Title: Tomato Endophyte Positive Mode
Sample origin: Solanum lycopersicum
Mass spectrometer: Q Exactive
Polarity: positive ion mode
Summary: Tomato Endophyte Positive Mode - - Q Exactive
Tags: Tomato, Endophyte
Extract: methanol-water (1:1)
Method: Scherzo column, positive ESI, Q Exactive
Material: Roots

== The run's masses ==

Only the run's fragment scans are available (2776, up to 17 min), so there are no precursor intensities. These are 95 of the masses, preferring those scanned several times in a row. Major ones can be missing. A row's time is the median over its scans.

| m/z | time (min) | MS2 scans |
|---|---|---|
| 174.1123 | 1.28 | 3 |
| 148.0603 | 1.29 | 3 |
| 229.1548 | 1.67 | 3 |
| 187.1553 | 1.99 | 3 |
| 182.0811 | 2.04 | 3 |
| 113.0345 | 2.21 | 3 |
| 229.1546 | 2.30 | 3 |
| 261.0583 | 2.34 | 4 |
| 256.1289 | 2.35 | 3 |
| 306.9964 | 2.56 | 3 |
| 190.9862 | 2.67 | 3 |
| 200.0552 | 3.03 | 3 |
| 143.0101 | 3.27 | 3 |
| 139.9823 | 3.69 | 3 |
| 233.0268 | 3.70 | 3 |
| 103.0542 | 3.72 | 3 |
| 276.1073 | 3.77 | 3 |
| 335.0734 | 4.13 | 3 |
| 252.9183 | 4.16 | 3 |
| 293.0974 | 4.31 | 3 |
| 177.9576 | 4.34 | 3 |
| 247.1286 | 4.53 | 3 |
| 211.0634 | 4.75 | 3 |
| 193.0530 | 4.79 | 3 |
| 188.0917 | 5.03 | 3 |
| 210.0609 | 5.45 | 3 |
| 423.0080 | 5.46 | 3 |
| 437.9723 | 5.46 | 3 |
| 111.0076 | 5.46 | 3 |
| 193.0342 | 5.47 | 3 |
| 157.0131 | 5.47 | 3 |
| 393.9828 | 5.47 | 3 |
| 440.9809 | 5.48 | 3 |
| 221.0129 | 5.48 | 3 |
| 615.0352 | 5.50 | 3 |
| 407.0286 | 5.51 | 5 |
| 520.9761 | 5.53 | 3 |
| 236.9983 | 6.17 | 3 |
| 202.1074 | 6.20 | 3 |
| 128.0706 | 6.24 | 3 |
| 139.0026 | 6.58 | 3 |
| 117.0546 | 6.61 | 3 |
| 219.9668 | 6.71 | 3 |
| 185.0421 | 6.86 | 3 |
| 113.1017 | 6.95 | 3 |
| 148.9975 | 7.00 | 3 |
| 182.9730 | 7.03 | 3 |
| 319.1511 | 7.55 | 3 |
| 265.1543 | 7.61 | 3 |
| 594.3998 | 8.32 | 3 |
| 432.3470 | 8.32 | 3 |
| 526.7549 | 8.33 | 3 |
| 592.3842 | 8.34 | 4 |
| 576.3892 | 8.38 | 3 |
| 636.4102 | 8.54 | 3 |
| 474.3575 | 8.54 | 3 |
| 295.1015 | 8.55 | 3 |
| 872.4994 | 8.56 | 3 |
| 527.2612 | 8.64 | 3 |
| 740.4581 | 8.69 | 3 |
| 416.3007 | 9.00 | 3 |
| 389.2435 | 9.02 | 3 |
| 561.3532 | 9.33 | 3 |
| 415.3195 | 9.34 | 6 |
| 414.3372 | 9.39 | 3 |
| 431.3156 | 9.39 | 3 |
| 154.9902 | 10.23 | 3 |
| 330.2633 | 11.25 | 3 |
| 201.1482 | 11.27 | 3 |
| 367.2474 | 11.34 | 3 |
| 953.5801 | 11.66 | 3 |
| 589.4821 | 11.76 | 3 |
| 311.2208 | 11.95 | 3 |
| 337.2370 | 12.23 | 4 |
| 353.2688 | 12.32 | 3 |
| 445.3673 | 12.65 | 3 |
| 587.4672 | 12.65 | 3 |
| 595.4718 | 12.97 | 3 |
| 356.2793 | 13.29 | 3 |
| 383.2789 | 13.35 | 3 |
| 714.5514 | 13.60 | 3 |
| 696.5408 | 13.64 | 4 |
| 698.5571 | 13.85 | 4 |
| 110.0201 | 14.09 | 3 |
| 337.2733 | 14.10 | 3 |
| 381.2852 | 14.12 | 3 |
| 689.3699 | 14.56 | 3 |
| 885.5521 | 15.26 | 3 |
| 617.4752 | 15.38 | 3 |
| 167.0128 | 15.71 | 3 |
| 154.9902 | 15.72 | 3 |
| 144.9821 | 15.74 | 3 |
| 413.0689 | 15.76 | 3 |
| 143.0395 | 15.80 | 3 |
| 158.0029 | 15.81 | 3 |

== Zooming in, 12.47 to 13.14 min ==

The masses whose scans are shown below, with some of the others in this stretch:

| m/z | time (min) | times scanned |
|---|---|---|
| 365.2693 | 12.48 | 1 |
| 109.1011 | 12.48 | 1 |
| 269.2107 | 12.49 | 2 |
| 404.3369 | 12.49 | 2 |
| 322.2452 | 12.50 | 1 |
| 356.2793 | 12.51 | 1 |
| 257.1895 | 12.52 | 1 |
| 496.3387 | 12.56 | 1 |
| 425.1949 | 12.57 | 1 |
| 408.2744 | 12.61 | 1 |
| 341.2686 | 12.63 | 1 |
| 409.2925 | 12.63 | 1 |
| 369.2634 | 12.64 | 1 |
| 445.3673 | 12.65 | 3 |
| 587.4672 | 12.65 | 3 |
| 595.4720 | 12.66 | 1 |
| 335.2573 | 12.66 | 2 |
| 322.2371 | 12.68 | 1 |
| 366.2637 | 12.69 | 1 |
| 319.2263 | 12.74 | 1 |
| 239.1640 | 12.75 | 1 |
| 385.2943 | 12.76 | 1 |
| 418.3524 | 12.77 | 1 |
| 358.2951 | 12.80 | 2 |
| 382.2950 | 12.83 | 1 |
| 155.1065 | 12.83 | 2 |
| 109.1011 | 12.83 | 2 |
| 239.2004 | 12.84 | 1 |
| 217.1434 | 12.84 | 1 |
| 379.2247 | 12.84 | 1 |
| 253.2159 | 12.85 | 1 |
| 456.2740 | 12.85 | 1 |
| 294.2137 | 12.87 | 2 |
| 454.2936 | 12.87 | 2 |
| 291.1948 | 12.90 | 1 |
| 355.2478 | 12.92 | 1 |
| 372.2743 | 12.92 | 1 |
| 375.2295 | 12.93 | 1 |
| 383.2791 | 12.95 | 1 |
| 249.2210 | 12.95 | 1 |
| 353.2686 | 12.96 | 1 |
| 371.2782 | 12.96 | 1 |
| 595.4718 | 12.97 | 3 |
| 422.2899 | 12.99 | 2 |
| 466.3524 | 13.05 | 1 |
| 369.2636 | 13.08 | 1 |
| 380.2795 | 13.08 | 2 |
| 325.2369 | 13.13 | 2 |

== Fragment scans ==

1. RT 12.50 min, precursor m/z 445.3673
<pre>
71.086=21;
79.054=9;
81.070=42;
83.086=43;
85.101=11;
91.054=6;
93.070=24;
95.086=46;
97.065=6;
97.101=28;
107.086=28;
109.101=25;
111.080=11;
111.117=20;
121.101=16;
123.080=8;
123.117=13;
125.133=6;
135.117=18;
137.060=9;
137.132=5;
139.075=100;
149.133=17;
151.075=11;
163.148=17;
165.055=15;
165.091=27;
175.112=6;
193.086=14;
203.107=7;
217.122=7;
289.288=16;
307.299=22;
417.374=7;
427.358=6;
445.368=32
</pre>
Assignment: Composition C29H49O3+; not identified further. Estimated probability 0.98.
Peak formulas, by exact mass: m/z 71.086 C5H11+ | m/z 79.054 C6H7+ | m/z 81.070 C6H9+ | m/z 83.086 C6H11+ | m/z 85.101 C6H13+ | m/z 91.054 C7H7+ | m/z 93.070 C7H9+ | m/z 95.086 C7H11+ | m/z 97.065 C6H9O+ | m/z 97.101 C7H13+ | m/z 107.086 C8H11+ | m/z 109.101 C8H13+ | m/z 111.080 C7H11O+ | m/z 111.117 C8H15+ | m/z 121.101 C9H13+ | m/z 123.080 C8H11O+ | m/z 123.117 C9H15+ | m/z 125.133 C9H17+ | m/z 135.117 C10H15+ | m/z 137.060 C8H9O2+ | m/z 137.132 C10H17+ | m/z 139.075 C8H11O2+ | m/z 149.133 C11H17+ | m/z 151.075 C9H11O2+ | m/z 163.148 C12H19+ | m/z 165.055 C9H9O3+ | m/z 165.091 C10H13O2+ | m/z 175.112 C12H15O+ | m/z 193.086 C11H13O3+ | m/z 203.107 C13H15O2+ | m/z 217.122 C14H17O2+ | m/z 289.288 C21H37+ | m/z 307.299 C21H39O+ | m/z 417.374 C28H49O2+ loss of CO | m/z 427.358 C29H47O2+ loss of H2O | m/z 445.368 precursor

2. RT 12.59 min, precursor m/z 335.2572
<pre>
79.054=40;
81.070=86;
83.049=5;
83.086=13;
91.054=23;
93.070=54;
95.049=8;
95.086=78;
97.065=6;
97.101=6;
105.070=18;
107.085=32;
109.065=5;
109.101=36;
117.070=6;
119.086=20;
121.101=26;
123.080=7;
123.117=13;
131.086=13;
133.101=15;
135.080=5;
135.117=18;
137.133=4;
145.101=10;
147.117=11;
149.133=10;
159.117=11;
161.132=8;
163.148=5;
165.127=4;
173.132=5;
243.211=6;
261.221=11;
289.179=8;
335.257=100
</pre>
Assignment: Composition C21H35O3+; not identified further. Estimated probability 1.00.
Peak formulas, by exact mass: m/z 79.054 C6H7+ | m/z 81.070 C6H9+ | m/z 83.049 C5H7O+ | m/z 83.086 C6H11+ | m/z 91.054 C7H7+ | m/z 93.070 C7H9+ | m/z 95.049 C6H7O+ | m/z 95.086 C7H11+ | m/z 97.065 C6H9O+ | m/z 97.101 C7H13+ | m/z 105.070 C8H9+ | m/z 107.085 C8H11+ | m/z 109.065 C7H9O+ | m/z 109.101 C8H13+ | m/z 117.070 C9H9+ | m/z 119.086 C9H11+ | m/z 121.101 C9H13+ | m/z 123.080 C8H11O+ | m/z 123.117 C9H15+ | m/z 131.086 C10H11+ | m/z 133.101 C10H13+ | m/z 135.080 C9H11O+ | m/z 135.117 C10H15+ | m/z 137.133 C10H17+ | m/z 145.101 C11H13+ | m/z 147.117 C11H15+ | m/z 149.133 C11H17+ | m/z 159.117 C12H15+ | m/z 161.132 C12H17+ | m/z 163.148 C12H19+ | m/z 165.127 C11H17O+ | m/z 173.132 C13H17+ | m/z 243.211 C18H27+ loss of C3H8O3 | m/z 261.221 C18H29O+ loss of C3H6O2 | m/z 335.257 precursor

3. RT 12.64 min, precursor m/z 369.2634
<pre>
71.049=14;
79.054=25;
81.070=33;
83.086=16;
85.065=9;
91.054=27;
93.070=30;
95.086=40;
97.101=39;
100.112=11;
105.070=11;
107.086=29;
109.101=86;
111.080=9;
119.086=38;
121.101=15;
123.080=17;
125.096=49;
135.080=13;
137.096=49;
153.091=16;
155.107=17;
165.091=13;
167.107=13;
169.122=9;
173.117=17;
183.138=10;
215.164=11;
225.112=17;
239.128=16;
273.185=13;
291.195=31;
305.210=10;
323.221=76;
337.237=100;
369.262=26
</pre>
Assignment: Composition C21H37O5+; not identified further. Estimated probability 0.99.
Peak formulas, by exact mass: m/z 71.049 C4H7O+ | m/z 79.054 C6H7+ | m/z 81.070 C6H9+ | m/z 83.086 C6H11+ | m/z 85.065 C5H9O+ | m/z 91.054 C7H7+ | m/z 93.070 C7H9+ | m/z 95.086 C7H11+ | m/z 97.101 C7H13+ | m/z 105.070 C8H9+ | m/z 107.086 C8H11+ | m/z 109.101 C8H13+ | m/z 111.080 C7H11O+ | m/z 119.086 C9H11+ | m/z 121.101 C9H13+ | m/z 123.080 C8H11O+ | m/z 125.096 C8H13O+ | m/z 135.080 C9H11O+ | m/z 137.096 C9H13O+ | m/z 153.091 C9H13O2+ | m/z 155.107 C9H15O2+ | m/z 165.091 C10H13O2+ | m/z 167.107 C10H15O2+ | m/z 169.122 C10H17O2+ | m/z 173.117 C9H17O3+ | m/z 183.138 C11H19O2+ | m/z 215.164 C12H23O3+ | m/z 225.112 C12H17O4+ | m/z 239.128 C13H19O4+ | m/z 273.185 C18H25O2+ | m/z 291.195 C18H27O3+ | m/z 323.221 C19H31O4+ loss of C2H6O | m/z 337.237 C20H33O4+ loss of CH4O | m/z 369.262 precursor

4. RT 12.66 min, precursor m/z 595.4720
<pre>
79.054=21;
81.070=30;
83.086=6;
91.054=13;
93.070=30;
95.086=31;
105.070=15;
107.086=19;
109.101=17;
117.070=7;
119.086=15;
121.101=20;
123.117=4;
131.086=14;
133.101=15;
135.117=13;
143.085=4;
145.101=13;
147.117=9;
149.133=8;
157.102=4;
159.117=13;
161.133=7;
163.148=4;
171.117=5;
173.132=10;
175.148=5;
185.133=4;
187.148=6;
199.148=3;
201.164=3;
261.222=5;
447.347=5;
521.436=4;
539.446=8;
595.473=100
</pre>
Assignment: Composition C39H63O4+; not identified further. Estimated probability 1.00. Class: Glycerolipids.
Peak formulas, by exact mass: m/z 79.054 C6H7+ | m/z 81.070 C6H9+ | m/z 83.086 C6H11+ | m/z 91.054 C7H7+ | m/z 93.070 C7H9+ | m/z 95.086 C7H11+ | m/z 105.070 C8H9+ | m/z 107.086 C8H11+ | m/z 109.101 C8H13+ | m/z 117.070 C9H9+ | m/z 119.086 C9H11+ | m/z 121.101 C9H13+ | m/z 123.117 C9H15+ | m/z 131.086 C10H11+ | m/z 133.101 C10H13+ | m/z 135.117 C10H15+ | m/z 143.085 C11H11+ | m/z 145.101 C11H13+ | m/z 147.117 C11H15+ | m/z 149.133 C11H17+ | m/z 157.102 C12H13+ | m/z 159.117 C12H15+ | m/z 161.133 C12H17+ | m/z 163.148 C12H19+ | m/z 171.117 C13H15+ | m/z 173.132 C13H17+ | m/z 175.148 C13H19+ | m/z 185.133 C14H17+ | m/z 187.148 C14H19+ | m/z 199.148 C15H19+ | m/z 201.164 C15H21+ | m/z 261.222 C18H29O+ | m/z 447.347 C28H47O4+ | m/z 521.436 C36H57O2+ loss of C3H6O2 | m/z 539.446 C36H59O3+ loss of C3H4O | m/z 595.473 precursor

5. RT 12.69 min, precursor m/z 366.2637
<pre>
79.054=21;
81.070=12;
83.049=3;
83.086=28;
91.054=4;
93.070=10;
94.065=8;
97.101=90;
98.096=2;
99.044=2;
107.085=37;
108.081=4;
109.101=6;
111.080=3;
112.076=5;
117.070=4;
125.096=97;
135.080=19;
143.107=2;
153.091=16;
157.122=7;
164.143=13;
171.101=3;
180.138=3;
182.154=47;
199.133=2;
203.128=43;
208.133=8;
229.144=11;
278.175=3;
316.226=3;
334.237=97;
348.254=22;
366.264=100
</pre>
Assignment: Composition C21H36NO4+; not identified further. Estimated probability 0.98.
Peak formulas, by exact mass: m/z 79.054 C6H7+ | m/z 81.070 C6H9+ | m/z 83.086 C6H11+ | m/z 91.054 C7H7+ | m/z 93.070 C7H9+ | m/z 94.065 C6H8N+ | m/z 97.101 C7H13+ | m/z 107.085 C8H11+ | m/z 108.081 C7H10N+ | m/z 109.101 C8H13+ | m/z 112.076 C6H10NO+ | m/z 117.070 C9H9+ | m/z 125.096 C8H13O+ | m/z 135.080 C9H11O+ | m/z 153.091 C9H13O2+ | m/z 157.122 C9H17O2+ | m/z 164.143 C11H18N+ | m/z 182.154 C11H20NO+ | m/z 203.128 C10H19O4+ | m/z 208.133 C12H18NO2+ | m/z 229.144 C12H21O4+ | m/z 334.237 C20H32NO3+ loss of CH4O | m/z 348.254 C21H34NO3+ loss of H2O | m/z 366.264 precursor

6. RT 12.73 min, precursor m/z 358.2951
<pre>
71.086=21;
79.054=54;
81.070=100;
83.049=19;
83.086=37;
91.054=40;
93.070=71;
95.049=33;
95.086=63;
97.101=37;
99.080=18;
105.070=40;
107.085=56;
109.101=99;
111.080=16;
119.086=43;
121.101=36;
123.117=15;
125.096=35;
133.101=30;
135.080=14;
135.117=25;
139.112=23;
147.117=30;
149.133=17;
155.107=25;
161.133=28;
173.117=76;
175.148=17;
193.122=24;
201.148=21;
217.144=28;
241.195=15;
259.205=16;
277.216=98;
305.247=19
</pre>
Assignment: Tentative composition C20H40NO4+. Estimated probability 0.72.
Peak formulas, by exact mass: m/z 71.086 C5H11+ | m/z 79.054 C6H7+ | m/z 81.070 C6H9+ | m/z 83.049 C5H7O+ | m/z 83.086 C6H11+ | m/z 91.054 C7H7+ | m/z 93.070 C7H9+ | m/z 95.049 C6H7O+ | m/z 95.086 C7H11+ | m/z 97.101 C7H13+ | m/z 99.080 C6H11O+ | m/z 105.070 C8H9+ | m/z 107.085 C8H11+ | m/z 109.101 C8H13+ | m/z 111.080 C7H11O+ | m/z 119.086 C9H11+ | m/z 121.101 C9H13+ | m/z 123.117 C9H15+ | m/z 125.096 C8H13O+ | m/z 133.101 C10H13+ | m/z 135.080 C9H11O+ | m/z 135.117 C10H15+ | m/z 139.112 C9H15O+ | m/z 147.117 C11H15+ | m/z 149.133 C11H17+ | m/z 155.107 C9H15O2+ | m/z 161.133 C12H17+ | m/z 173.117 C9H17O3+ | m/z 175.148 C13H19+ | m/z 193.122 C12H17O2+ | m/z 201.148 C11H21O3+ | m/z 217.144 C11H21O4+ | m/z 241.195 C18H25+ | m/z 259.205 C18H27O+ | m/z 277.216 C18H29O2+ | m/z 305.247 C20H33O2+ loss of 2 H2O + NH3

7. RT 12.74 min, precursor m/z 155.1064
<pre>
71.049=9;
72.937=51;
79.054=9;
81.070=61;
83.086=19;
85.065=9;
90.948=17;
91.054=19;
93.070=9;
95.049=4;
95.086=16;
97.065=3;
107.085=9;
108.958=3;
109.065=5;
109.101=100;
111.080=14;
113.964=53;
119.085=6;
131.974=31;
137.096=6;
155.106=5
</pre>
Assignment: Ion C9H15O2+, likely [M+H]+ of C9H14O2; structure open. Estimated probability 0.92.
Chance of each structure for C9H14O2 [M+H]+: 0.06 3-ethyl-2-ethylidenepentanedial, CC=C(C=O)C(CC)CC=O | 0.03 5,5-dimethyl-3-methylideneoxepan-2-one, C=C1CC(C)(C)CCOC1=O | 0.03 3-methylidene-4-propan-2-yloxan-2-one, C=C1C(=O)OCCC1C(C)C | 0.88 something else
Peak formulas, by exact mass: m/z 71.049 C4H7O+ loss of C5H8O | m/z 79.054 C6H7+ loss of C3H8O2 | m/z 81.070 C6H9+ loss of C3H6O2 | m/z 83.086 C6H11+ loss of C3H4O2 | m/z 85.065 C5H9O+ loss of C4H6O | m/z 91.054 C7H7+ | m/z 93.070 C7H9+ loss of C2H6O2 | m/z 95.049 C6H7O+ loss of C3H8O | m/z 95.086 C7H11+ loss of C2H4O2 | m/z 107.085 C8H11+ loss of CH4O2 | m/z 109.065 C7H9O+ loss of C2H6O | m/z 109.101 C8H13+ loss of CH2O2 | m/z 111.080 C7H11O+ loss of C2H4O | m/z 119.085 C9H11+ loss of 2 H2O | m/z 137.096 C9H13O+ loss of H2O | m/z 155.106 precursor

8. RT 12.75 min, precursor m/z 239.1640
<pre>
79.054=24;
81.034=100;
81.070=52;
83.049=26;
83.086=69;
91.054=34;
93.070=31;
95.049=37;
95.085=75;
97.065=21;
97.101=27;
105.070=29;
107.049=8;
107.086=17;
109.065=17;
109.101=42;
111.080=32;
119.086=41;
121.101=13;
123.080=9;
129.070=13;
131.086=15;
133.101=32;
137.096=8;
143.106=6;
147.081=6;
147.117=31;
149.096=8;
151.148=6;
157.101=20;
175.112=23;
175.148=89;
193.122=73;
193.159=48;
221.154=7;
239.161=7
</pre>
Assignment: Ion C14H23O3+, likely [M+H]+ of C14H22O3; structure open. Estimated probability 0.97.
Chance of each structure for C14H22O3 [M+H]+: 0.13 CCOC(=O)CCCCCCCc1ccco1 (in silico) | 0.03 ethyl 7-(2-oxocyclopent-3-en-1-yl)heptanoate, CCOC(=O)CCCCCCC1CC=CC1=O | 0.84 something else
Peak formulas, by exact mass: m/z 79.054 C6H7+ | m/z 81.034 C5H5O+ | m/z 81.070 C6H9+ | m/z 83.049 C5H7O+ | m/z 83.086 C6H11+ | m/z 91.054 C7H7+ | m/z 93.070 C7H9+ | m/z 95.049 C6H7O+ | m/z 95.085 C7H11+ | m/z 97.065 C6H9O+ | m/z 97.101 C7H13+ | m/z 105.070 C8H9+ | m/z 107.049 C7H7O+ | m/z 107.086 C8H11+ | m/z 109.065 C7H9O+ | m/z 109.101 C8H13+ | m/z 111.080 C7H11O+ | m/z 119.086 C9H11+ | m/z 121.101 C9H13+ | m/z 123.080 C8H11O+ | m/z 129.070 C10H9+ | m/z 131.086 C10H11+ | m/z 133.101 C10H13+ | m/z 137.096 C9H13O+ | m/z 143.106 C8H15O2+ loss of C6H8O | m/z 147.117 C11H15+ loss of C3H8O3 | m/z 149.096 C10H13O+ loss of C4H10O2 | m/z 151.148 C11H19+ loss of C3H4O3 | m/z 157.101 C12H13+ | m/z 175.112 C12H15O+ | m/z 175.148 C13H19+ loss of CH2O2 + H2O | m/z 193.122 C12H17O2+ loss of C2H6O | m/z 193.159 C13H21O+ loss of CH2O2 | m/z 221.154 C14H21O2+ loss of H2O

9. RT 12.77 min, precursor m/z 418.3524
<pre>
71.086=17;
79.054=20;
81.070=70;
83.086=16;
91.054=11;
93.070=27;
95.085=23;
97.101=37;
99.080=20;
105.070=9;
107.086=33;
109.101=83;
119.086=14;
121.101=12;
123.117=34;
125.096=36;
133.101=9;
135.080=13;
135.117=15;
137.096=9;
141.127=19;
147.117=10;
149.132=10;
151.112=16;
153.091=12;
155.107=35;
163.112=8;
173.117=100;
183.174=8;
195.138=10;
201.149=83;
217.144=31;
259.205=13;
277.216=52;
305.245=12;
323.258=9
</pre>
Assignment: Formula candidates: C23H48NO5+ 0.79. If right, neutral C23H44O5, [M+NH4]+. Assuming C23H48NO5+: assigned product ions: 323.258 C20H35O3+, 217.144 C11H21O4+, 201.149 C11H21O3+, 195.138 C12H19O2+, 183.174 C12H23O+, 173.117 C9H17O3+, 163.112 C11H15O+, 155.107 C9H15O2+, 153.091 C9H13O2+, 151.112 C10H15O+, 149.132 C11H17+, 147.117 C11H15+, 141.127 C9H17O+, 137.096 C9H13O+, 135.117 C10H15+, 135.080 C9H11O+, 133.101 C10H13+, 125.096 C8H13O+, 123.117 C9H15+, 121.101 C9H13+, 119.086 C9H11+, 109.101 C8H13+, 107.086 C8H11+, 105.070 C8H9+, 99.080 C6H11O+, 97.101 C7H13+, 95.085 C7H11+, 93.070 C7H9+, 91.054 C7H7+, 83.086 C6H11+, 81.070 C6H9+, 79.054 C6H7+, 71.086 C5H11+. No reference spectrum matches.

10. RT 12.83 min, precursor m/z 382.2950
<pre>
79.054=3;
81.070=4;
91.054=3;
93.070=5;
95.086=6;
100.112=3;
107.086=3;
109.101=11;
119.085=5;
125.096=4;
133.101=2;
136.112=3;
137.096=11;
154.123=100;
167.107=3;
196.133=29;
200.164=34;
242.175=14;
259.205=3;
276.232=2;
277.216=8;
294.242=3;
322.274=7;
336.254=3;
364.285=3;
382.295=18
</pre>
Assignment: Composition C22H40NO4+; not identified further. Estimated probability 0.99.
Peak formulas, by exact mass: m/z 81.070 C6H9+ | m/z 93.070 C7H9+ | m/z 95.086 C7H11+ | m/z 109.101 C8H13+ | m/z 119.085 C9H11+ | m/z 137.096 C9H13O+ | m/z 154.123 C9H16NO+ | m/z 196.133 C11H18NO2+ | m/z 200.164 C11H22NO2+ | m/z 242.175 C13H24NO3+ | m/z 277.216 C18H29O2+ | m/z 322.274 C20H36NO2+ loss of C2H4O2 | m/z 382.295 precursor

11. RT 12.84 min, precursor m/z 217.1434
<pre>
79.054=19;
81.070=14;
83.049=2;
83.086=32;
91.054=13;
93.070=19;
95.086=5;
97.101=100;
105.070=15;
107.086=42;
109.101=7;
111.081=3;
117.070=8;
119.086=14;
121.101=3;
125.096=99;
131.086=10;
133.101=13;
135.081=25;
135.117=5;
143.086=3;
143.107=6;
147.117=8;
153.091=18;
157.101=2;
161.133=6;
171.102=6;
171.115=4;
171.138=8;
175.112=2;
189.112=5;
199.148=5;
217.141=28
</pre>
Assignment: Composition C11H21O4+; not identified further. Estimated probability 1.00.
Peak formulas, by exact mass: m/z 79.054 C6H7+ | m/z 81.070 C6H9+ | m/z 83.086 C6H11+ | m/z 91.054 C7H7+ | m/z 93.070 C7H9+ | m/z 95.086 C7H11+ | m/z 97.101 C7H13+ | m/z 105.070 C8H9+ | m/z 107.086 C8H11+ | m/z 109.101 C8H13+ | m/z 117.070 C9H9+ | m/z 119.086 C9H11+ | m/z 125.096 C8H13O+ loss of C3H8O3 | m/z 131.086 C10H11+ | m/z 133.101 C10H13+ | m/z 135.081 C9H11O+ | m/z 135.117 C10H15+ | m/z 143.107 C8H15O2+ loss of C3H6O2 | m/z 153.091 C9H13O2+ | m/z 171.102 C9H15O3+ loss of C2H6O | m/z 171.138 C10H19O2+ loss of CH2O2 | m/z 189.112 C9H17O4+ loss of C2H4 | m/z 217.141 precursor

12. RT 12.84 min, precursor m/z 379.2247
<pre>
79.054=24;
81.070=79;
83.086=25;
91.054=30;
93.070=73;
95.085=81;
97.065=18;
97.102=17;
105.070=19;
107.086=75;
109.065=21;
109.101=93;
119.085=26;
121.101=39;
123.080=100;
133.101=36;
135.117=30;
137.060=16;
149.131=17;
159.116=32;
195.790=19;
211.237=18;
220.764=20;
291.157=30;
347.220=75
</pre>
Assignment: Tentative composition C20H36KO4+. Another ion of the same compound would help confirm this. Estimated probability 0.64.
Peak formulas, by exact mass: m/z 79.054 C6H7+ | m/z 81.070 C6H9+ | m/z 83.086 C6H11+ | m/z 91.054 C7H7+ | m/z 93.070 C7H9+ | m/z 95.085 C7H11+ | m/z 97.065 C6H9O+ | m/z 97.102 C7H13+ | m/z 105.070 C8H9+ | m/z 107.086 C8H11+ | m/z 109.065 C7H9O+ | m/z 109.101 C8H13+ | m/z 119.085 C9H11+ | m/z 121.101 C9H13+ | m/z 123.080 C8H11O+ | m/z 133.101 C10H13+ | m/z 135.117 C10H15+ | m/z 137.060 C8H9O2+ | m/z 159.116 C12H15+

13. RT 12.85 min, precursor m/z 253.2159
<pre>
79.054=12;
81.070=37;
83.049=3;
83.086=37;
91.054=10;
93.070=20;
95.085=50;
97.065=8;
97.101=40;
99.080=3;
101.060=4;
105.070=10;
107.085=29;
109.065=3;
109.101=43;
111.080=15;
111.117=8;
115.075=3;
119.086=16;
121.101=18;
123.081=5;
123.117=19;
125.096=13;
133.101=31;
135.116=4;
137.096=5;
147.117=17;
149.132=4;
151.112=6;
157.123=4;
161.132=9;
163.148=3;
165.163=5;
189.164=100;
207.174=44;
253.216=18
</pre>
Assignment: Composition C16H29O2+; not identified further. Estimated probability 1.00. Class: Fatty Acyls.
Peak formulas, by exact mass: m/z 79.054 C6H7+ | m/z 81.070 C6H9+ | m/z 83.086 C6H11+ | m/z 91.054 C7H7+ | m/z 93.070 C7H9+ | m/z 95.085 C7H11+ | m/z 97.065 C6H9O+ | m/z 97.101 C7H13+ | m/z 105.070 C8H9+ | m/z 107.085 C8H11+ | m/z 109.101 C8H13+ | m/z 111.080 C7H11O+ | m/z 111.117 C8H15+ | m/z 119.086 C9H11+ | m/z 121.101 C9H13+ | m/z 123.081 C8H11O+ | m/z 123.117 C9H15+ | m/z 125.096 C8H13O+ | m/z 133.101 C10H13+ | m/z 137.096 C9H13O+ | m/z 151.112 C10H15O+ | m/z 157.123 C9H17O2+ loss of C7H12 | m/z 165.163 C12H21+ loss of C4H8O2 | m/z 189.164 C14H21+ | m/z 207.174 C14H23O+ loss of C2H6O | m/z 253.216 precursor

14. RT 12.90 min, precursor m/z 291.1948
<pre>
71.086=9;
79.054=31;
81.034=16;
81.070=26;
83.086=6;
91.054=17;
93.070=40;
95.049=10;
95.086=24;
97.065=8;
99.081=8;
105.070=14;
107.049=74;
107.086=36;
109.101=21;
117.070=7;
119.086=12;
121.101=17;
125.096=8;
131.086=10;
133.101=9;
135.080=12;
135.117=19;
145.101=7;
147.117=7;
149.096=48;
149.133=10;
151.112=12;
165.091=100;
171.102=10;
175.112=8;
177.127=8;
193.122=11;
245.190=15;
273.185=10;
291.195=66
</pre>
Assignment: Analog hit: FA 18:4;O | [M+H-H2O]+ | delta +15.9949 | +O. (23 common, 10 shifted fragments) That gives C18H27O3+. The link is tentative.
Peak formulas, by exact mass: m/z 79.054 C6H7+ | m/z 81.070 C6H9+ | m/z 83.086 C6H11+ | m/z 91.054 C7H7+ | m/z 93.070 C7H9+ | m/z 95.049 C6H7O+ | m/z 95.086 C7H11+ | m/z 97.065 C6H9O+ | m/z 99.081 C6H11O+ | m/z 105.070 C8H9+ | m/z 107.049 C7H7O+ | m/z 107.086 C8H11+ | m/z 109.101 C8H13+ | m/z 117.070 C9H9+ | m/z 119.086 C9H11+ | m/z 121.101 C9H13+ | m/z 125.096 C8H13O+ | m/z 131.086 C10H11+ | m/z 133.101 C10H13+ | m/z 135.080 C9H11O+ | m/z 135.117 C10H15+ | m/z 145.101 C11H13+ | m/z 147.117 C11H15+ | m/z 149.096 C10H13O+ | m/z 151.112 C10H15O+ | m/z 165.091 C10H13O2+ | m/z 175.112 C12H15O+ | m/z 177.127 C12H17O+ | m/z 245.190 C17H25O+ loss of CH2O2 | m/z 273.185 C18H25O2+ loss of H2O | m/z 291.195 precursor

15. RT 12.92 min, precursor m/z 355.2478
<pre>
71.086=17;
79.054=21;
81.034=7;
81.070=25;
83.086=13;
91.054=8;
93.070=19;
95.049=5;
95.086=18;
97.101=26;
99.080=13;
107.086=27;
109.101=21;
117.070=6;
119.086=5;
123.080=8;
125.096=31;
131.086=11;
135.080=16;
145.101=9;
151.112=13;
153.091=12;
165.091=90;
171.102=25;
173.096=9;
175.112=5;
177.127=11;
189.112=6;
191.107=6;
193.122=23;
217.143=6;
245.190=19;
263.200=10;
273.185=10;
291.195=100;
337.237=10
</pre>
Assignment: Ion C20H35O5+, likely [M+H]+ of C20H34O5; structure open. Estimated probability 0.90.
Peak formulas, by exact mass: m/z 71.086 C5H11+ | m/z 79.054 C6H7+ | m/z 81.034 C5H5O+ | m/z 81.070 C6H9+ | m/z 83.086 C6H11+ | m/z 91.054 C7H7+ | m/z 93.070 C7H9+ | m/z 95.049 C6H7O+ | m/z 95.086 C7H11+ | m/z 97.101 C7H13+ | m/z 99.080 C6H11O+ | m/z 107.086 C8H11+ | m/z 109.101 C8H13+ | m/z 117.070 C9H9+ | m/z 119.086 C9H11+ | m/z 123.080 C8H11O+ | m/z 125.096 C8H13O+ | m/z 131.086 C10H11+ | m/z 135.080 C9H11O+ | m/z 145.101 C11H13+ | m/z 151.112 C10H15O+ | m/z 153.091 C9H13O2+ | m/z 165.091 C10H13O2+ | m/z 171.102 C9H15O3+ | m/z 173.096 C12H13O+ | m/z 175.112 C12H15O+ | m/z 177.127 C12H17O+ | m/z 189.112 C9H17O4+ | m/z 191.107 C12H15O2+ | m/z 193.122 C12H17O2+ | m/z 217.143 C11H21O4+ | m/z 245.190 C17H25O+ | m/z 263.200 C17H27O2+ loss of C3H8O3 | m/z 273.185 C18H25O2+ | m/z 291.195 C18H27O3+ | m/z 337.237 C20H33O4+ loss of H2O

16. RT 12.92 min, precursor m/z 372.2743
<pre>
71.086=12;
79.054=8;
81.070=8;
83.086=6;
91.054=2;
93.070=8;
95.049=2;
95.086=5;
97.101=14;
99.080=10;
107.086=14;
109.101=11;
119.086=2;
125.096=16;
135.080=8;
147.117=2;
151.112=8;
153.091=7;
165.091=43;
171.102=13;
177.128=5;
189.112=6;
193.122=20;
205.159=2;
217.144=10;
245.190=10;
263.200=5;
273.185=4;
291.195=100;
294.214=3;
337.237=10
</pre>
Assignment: Appears at about the same time as scan 15, and together they fit one molecule, C20H34O5, as [M+H]+ there and [M+NH4]+ here. The ion is then C20H38NO5+.
Peak formulas, by exact mass: m/z 71.086 C5H11+ | m/z 79.054 C6H7+ | m/z 81.070 C6H9+ | m/z 83.086 C6H11+ | m/z 93.070 C7H9+ | m/z 95.086 C7H11+ | m/z 97.101 C7H13+ | m/z 99.080 C6H11O+ | m/z 107.086 C8H11+ | m/z 109.101 C8H13+ | m/z 125.096 C8H13O+ | m/z 135.080 C9H11O+ | m/z 151.112 C10H15O+ | m/z 153.091 C9H13O2+ | m/z 165.091 C10H13O2+ | m/z 171.102 C9H15O3+ | m/z 177.128 C12H17O+ | m/z 189.112 C9H17O4+ | m/z 193.122 C12H17O2+ | m/z 217.144 C11H21O4+ | m/z 245.190 C17H25O+ | m/z 263.200 C17H27O2+ | m/z 291.195 C18H27O3+ | m/z 337.237 C20H33O4+ loss of H2O + NH3

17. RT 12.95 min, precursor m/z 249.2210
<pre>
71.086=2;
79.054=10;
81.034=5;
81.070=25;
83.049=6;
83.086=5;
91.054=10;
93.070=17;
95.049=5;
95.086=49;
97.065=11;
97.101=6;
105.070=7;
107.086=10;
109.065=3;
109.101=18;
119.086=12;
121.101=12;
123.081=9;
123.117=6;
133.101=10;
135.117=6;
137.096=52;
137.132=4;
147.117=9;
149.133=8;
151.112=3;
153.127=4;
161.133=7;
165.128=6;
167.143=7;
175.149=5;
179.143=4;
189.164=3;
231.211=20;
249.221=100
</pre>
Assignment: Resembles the [M+H]+ spectrum of b-Caryophyllene oxide (C=C1CCC2OC2(C)CCC2C1CC2(C)C, m/z 221.1900); the precursor differs by +C2H4. (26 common, 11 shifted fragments) Ion C17H29O+, neutral C17H28O. The link is tentative.
Peak formulas, by exact mass: m/z 79.054 C6H7+ | m/z 81.070 C6H9+ | m/z 83.049 C5H7O+ | m/z 83.086 C6H11+ | m/z 91.054 C7H7+ | m/z 93.070 C7H9+ | m/z 95.049 C6H7O+ | m/z 95.086 C7H11+ | m/z 97.065 C6H9O+ | m/z 97.101 C7H13+ | m/z 105.070 C8H9+ | m/z 107.086 C8H11+ | m/z 109.065 C7H9O+ | m/z 109.101 C8H13+ | m/z 119.086 C9H11+ | m/z 121.101 C9H13+ | m/z 123.081 C8H11O+ | m/z 123.117 C9H15+ | m/z 133.101 C10H13+ | m/z 135.117 C10H15+ | m/z 137.096 C9H13O+ | m/z 137.132 C10H17+ | m/z 147.117 C11H15+ | m/z 149.133 C11H17+ | m/z 151.112 C10H15O+ loss of C7H14 | m/z 153.127 C10H17O+ loss of C7H12 | m/z 161.133 C12H17+ loss of C5H12O | m/z 165.128 C11H17O+ loss of C6H12 | m/z 167.143 C11H19O+ loss of C6H10 | m/z 175.149 C13H19+ loss of C4H10O | m/z 179.143 C12H19O+ loss of C5H10 | m/z 189.164 C14H21+ loss of C3H8O | m/z 231.211 C17H27+ loss of H2O | m/z 249.221 precursor

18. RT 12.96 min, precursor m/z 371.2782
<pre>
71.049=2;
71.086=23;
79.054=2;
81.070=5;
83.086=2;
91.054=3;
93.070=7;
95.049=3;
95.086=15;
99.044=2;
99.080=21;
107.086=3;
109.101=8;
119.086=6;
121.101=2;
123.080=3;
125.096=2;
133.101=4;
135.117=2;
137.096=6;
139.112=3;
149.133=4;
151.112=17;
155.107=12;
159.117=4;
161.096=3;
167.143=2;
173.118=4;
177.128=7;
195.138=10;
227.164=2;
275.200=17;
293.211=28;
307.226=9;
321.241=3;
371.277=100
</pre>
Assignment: Ion C21H39O5+, likely [M+H]+ of C21H38O5; structure open. Estimated probability 0.87.
Peak formulas, by exact mass: m/z 71.049 C4H7O+ | m/z 71.086 C5H11+ | m/z 79.054 C6H7+ | m/z 81.070 C6H9+ | m/z 83.086 C6H11+ | m/z 91.054 C7H7+ | m/z 93.070 C7H9+ | m/z 95.049 C6H7O+ | m/z 95.086 C7H11+ | m/z 99.044 C5H7O2+ | m/z 99.080 C6H11O+ | m/z 107.086 C8H11+ | m/z 109.101 C8H13+ | m/z 119.086 C9H11+ | m/z 121.101 C9H13+ | m/z 123.080 C8H11O+ | m/z 125.096 C8H13O+ | m/z 133.101 C10H13+ | m/z 135.117 C10H15+ | m/z 137.096 C9H13O+ | m/z 139.112 C9H15O+ | m/z 149.133 C11H17+ | m/z 151.112 C10H15O+ | m/z 155.107 C9H15O2+ | m/z 159.117 C12H15+ | m/z 161.096 C11H13O+ | m/z 167.143 C11H19O+ | m/z 173.118 C9H17O3+ | m/z 177.128 C12H17O+ | m/z 195.138 C12H19O2+ | m/z 227.164 C13H23O3+ | m/z 275.200 C18H27O2+ | m/z 293.211 C18H29O3+ | m/z 307.226 C19H31O3+ | m/z 321.241 C20H33O3+ | m/z 371.277 precursor

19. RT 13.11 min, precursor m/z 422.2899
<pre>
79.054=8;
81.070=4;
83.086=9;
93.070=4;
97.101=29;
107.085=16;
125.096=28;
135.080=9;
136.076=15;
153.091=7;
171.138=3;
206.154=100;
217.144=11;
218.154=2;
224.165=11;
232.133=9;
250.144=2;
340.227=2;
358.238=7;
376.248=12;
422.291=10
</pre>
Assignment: Composition C24H40NO5+; not identified further. Estimated probability 0.92.
Peak formulas, by exact mass: m/z 79.054 C6H7+ | m/z 83.086 C6H11+ | m/z 97.101 C7H13+ | m/z 107.085 C8H11+ | m/z 125.096 C8H13O+ | m/z 135.080 C9H11O+ | m/z 136.076 C8H10NO+ | m/z 153.091 C9H13O2+ | m/z 206.154 C13H20NO+ | m/z 217.144 C11H21O4+ | m/z 224.165 C13H22NO2+ | m/z 232.133 C14H18NO2+ | m/z 358.238 C22H32NO3+ | m/z 376.248 C22H34NO4+ loss of C2H6O | m/z 422.291 precursor

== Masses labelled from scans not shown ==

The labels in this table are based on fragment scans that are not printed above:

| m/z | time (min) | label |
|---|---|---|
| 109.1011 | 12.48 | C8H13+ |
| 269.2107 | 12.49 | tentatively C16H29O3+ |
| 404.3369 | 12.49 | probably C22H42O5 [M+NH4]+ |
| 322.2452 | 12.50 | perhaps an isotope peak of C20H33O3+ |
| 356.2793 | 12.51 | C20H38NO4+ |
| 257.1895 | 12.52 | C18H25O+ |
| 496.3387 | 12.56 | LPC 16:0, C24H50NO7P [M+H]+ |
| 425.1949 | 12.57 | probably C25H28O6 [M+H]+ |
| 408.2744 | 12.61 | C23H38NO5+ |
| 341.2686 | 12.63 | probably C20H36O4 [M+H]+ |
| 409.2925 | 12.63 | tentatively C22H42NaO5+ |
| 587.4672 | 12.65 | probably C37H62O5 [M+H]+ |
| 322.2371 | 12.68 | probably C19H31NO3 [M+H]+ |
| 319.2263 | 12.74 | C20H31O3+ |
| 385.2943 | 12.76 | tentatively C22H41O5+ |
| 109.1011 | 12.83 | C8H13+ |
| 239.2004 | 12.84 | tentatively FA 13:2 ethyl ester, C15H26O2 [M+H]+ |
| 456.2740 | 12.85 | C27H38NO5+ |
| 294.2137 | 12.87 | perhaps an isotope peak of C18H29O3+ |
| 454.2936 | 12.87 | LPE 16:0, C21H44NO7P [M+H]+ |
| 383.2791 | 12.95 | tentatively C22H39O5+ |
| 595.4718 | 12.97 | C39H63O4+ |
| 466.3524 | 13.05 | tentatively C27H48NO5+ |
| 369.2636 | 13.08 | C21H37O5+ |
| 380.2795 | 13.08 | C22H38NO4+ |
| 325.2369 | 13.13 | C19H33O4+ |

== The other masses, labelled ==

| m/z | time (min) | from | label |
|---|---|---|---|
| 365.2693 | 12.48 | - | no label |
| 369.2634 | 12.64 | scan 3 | C21H37O5+ |
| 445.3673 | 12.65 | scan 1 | C29H49O3+ |
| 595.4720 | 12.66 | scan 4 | C39H63O4+ |
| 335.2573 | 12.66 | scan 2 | C21H35O3+ |
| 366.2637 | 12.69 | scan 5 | C21H36NO4+ |
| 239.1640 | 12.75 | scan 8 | probably C14H22O3 [M+H]+ |
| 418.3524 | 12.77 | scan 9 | no label |
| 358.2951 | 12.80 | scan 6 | tentatively C20H40NO4+ |
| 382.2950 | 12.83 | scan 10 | C22H40NO4+ |
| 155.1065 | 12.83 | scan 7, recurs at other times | probably C9H14O2 [M+H]+ (perhaps background, or a peak's tail) |
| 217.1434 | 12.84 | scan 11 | C11H21O4+ |
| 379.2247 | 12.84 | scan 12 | tentatively C20H36KO4+ |
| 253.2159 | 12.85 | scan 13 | C16H29O2+ |
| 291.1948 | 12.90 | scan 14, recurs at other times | C18H27O3+ (perhaps background, or a peak's tail) |
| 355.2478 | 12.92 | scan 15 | probably C20H34O5 [M+H]+ |
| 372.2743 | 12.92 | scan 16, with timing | probably [M+NH4]+ of the molecule that gives 355.2478 (C20H34O5) |
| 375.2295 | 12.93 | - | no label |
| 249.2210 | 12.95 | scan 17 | probably C17H28O [M+H]+ |
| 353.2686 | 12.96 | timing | probably [M+H-H2O]+ of the molecule that gives 371.2782 (C21H38O5) |
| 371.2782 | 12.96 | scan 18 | probably C21H38O5 [M+H]+ |
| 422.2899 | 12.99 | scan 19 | C24H40NO5+ |

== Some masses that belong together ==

- At 12.92 min, 2 masses probably come from one molecule, C20H34O5: 355.2478 [M+H]+ and 372.2743 [M+NH4]+.
- At 12.96 min, 2 masses probably come from one molecule, C21H38O5: 371.2782 [M+H]+ and 353.2686 [M+H-H2O]+.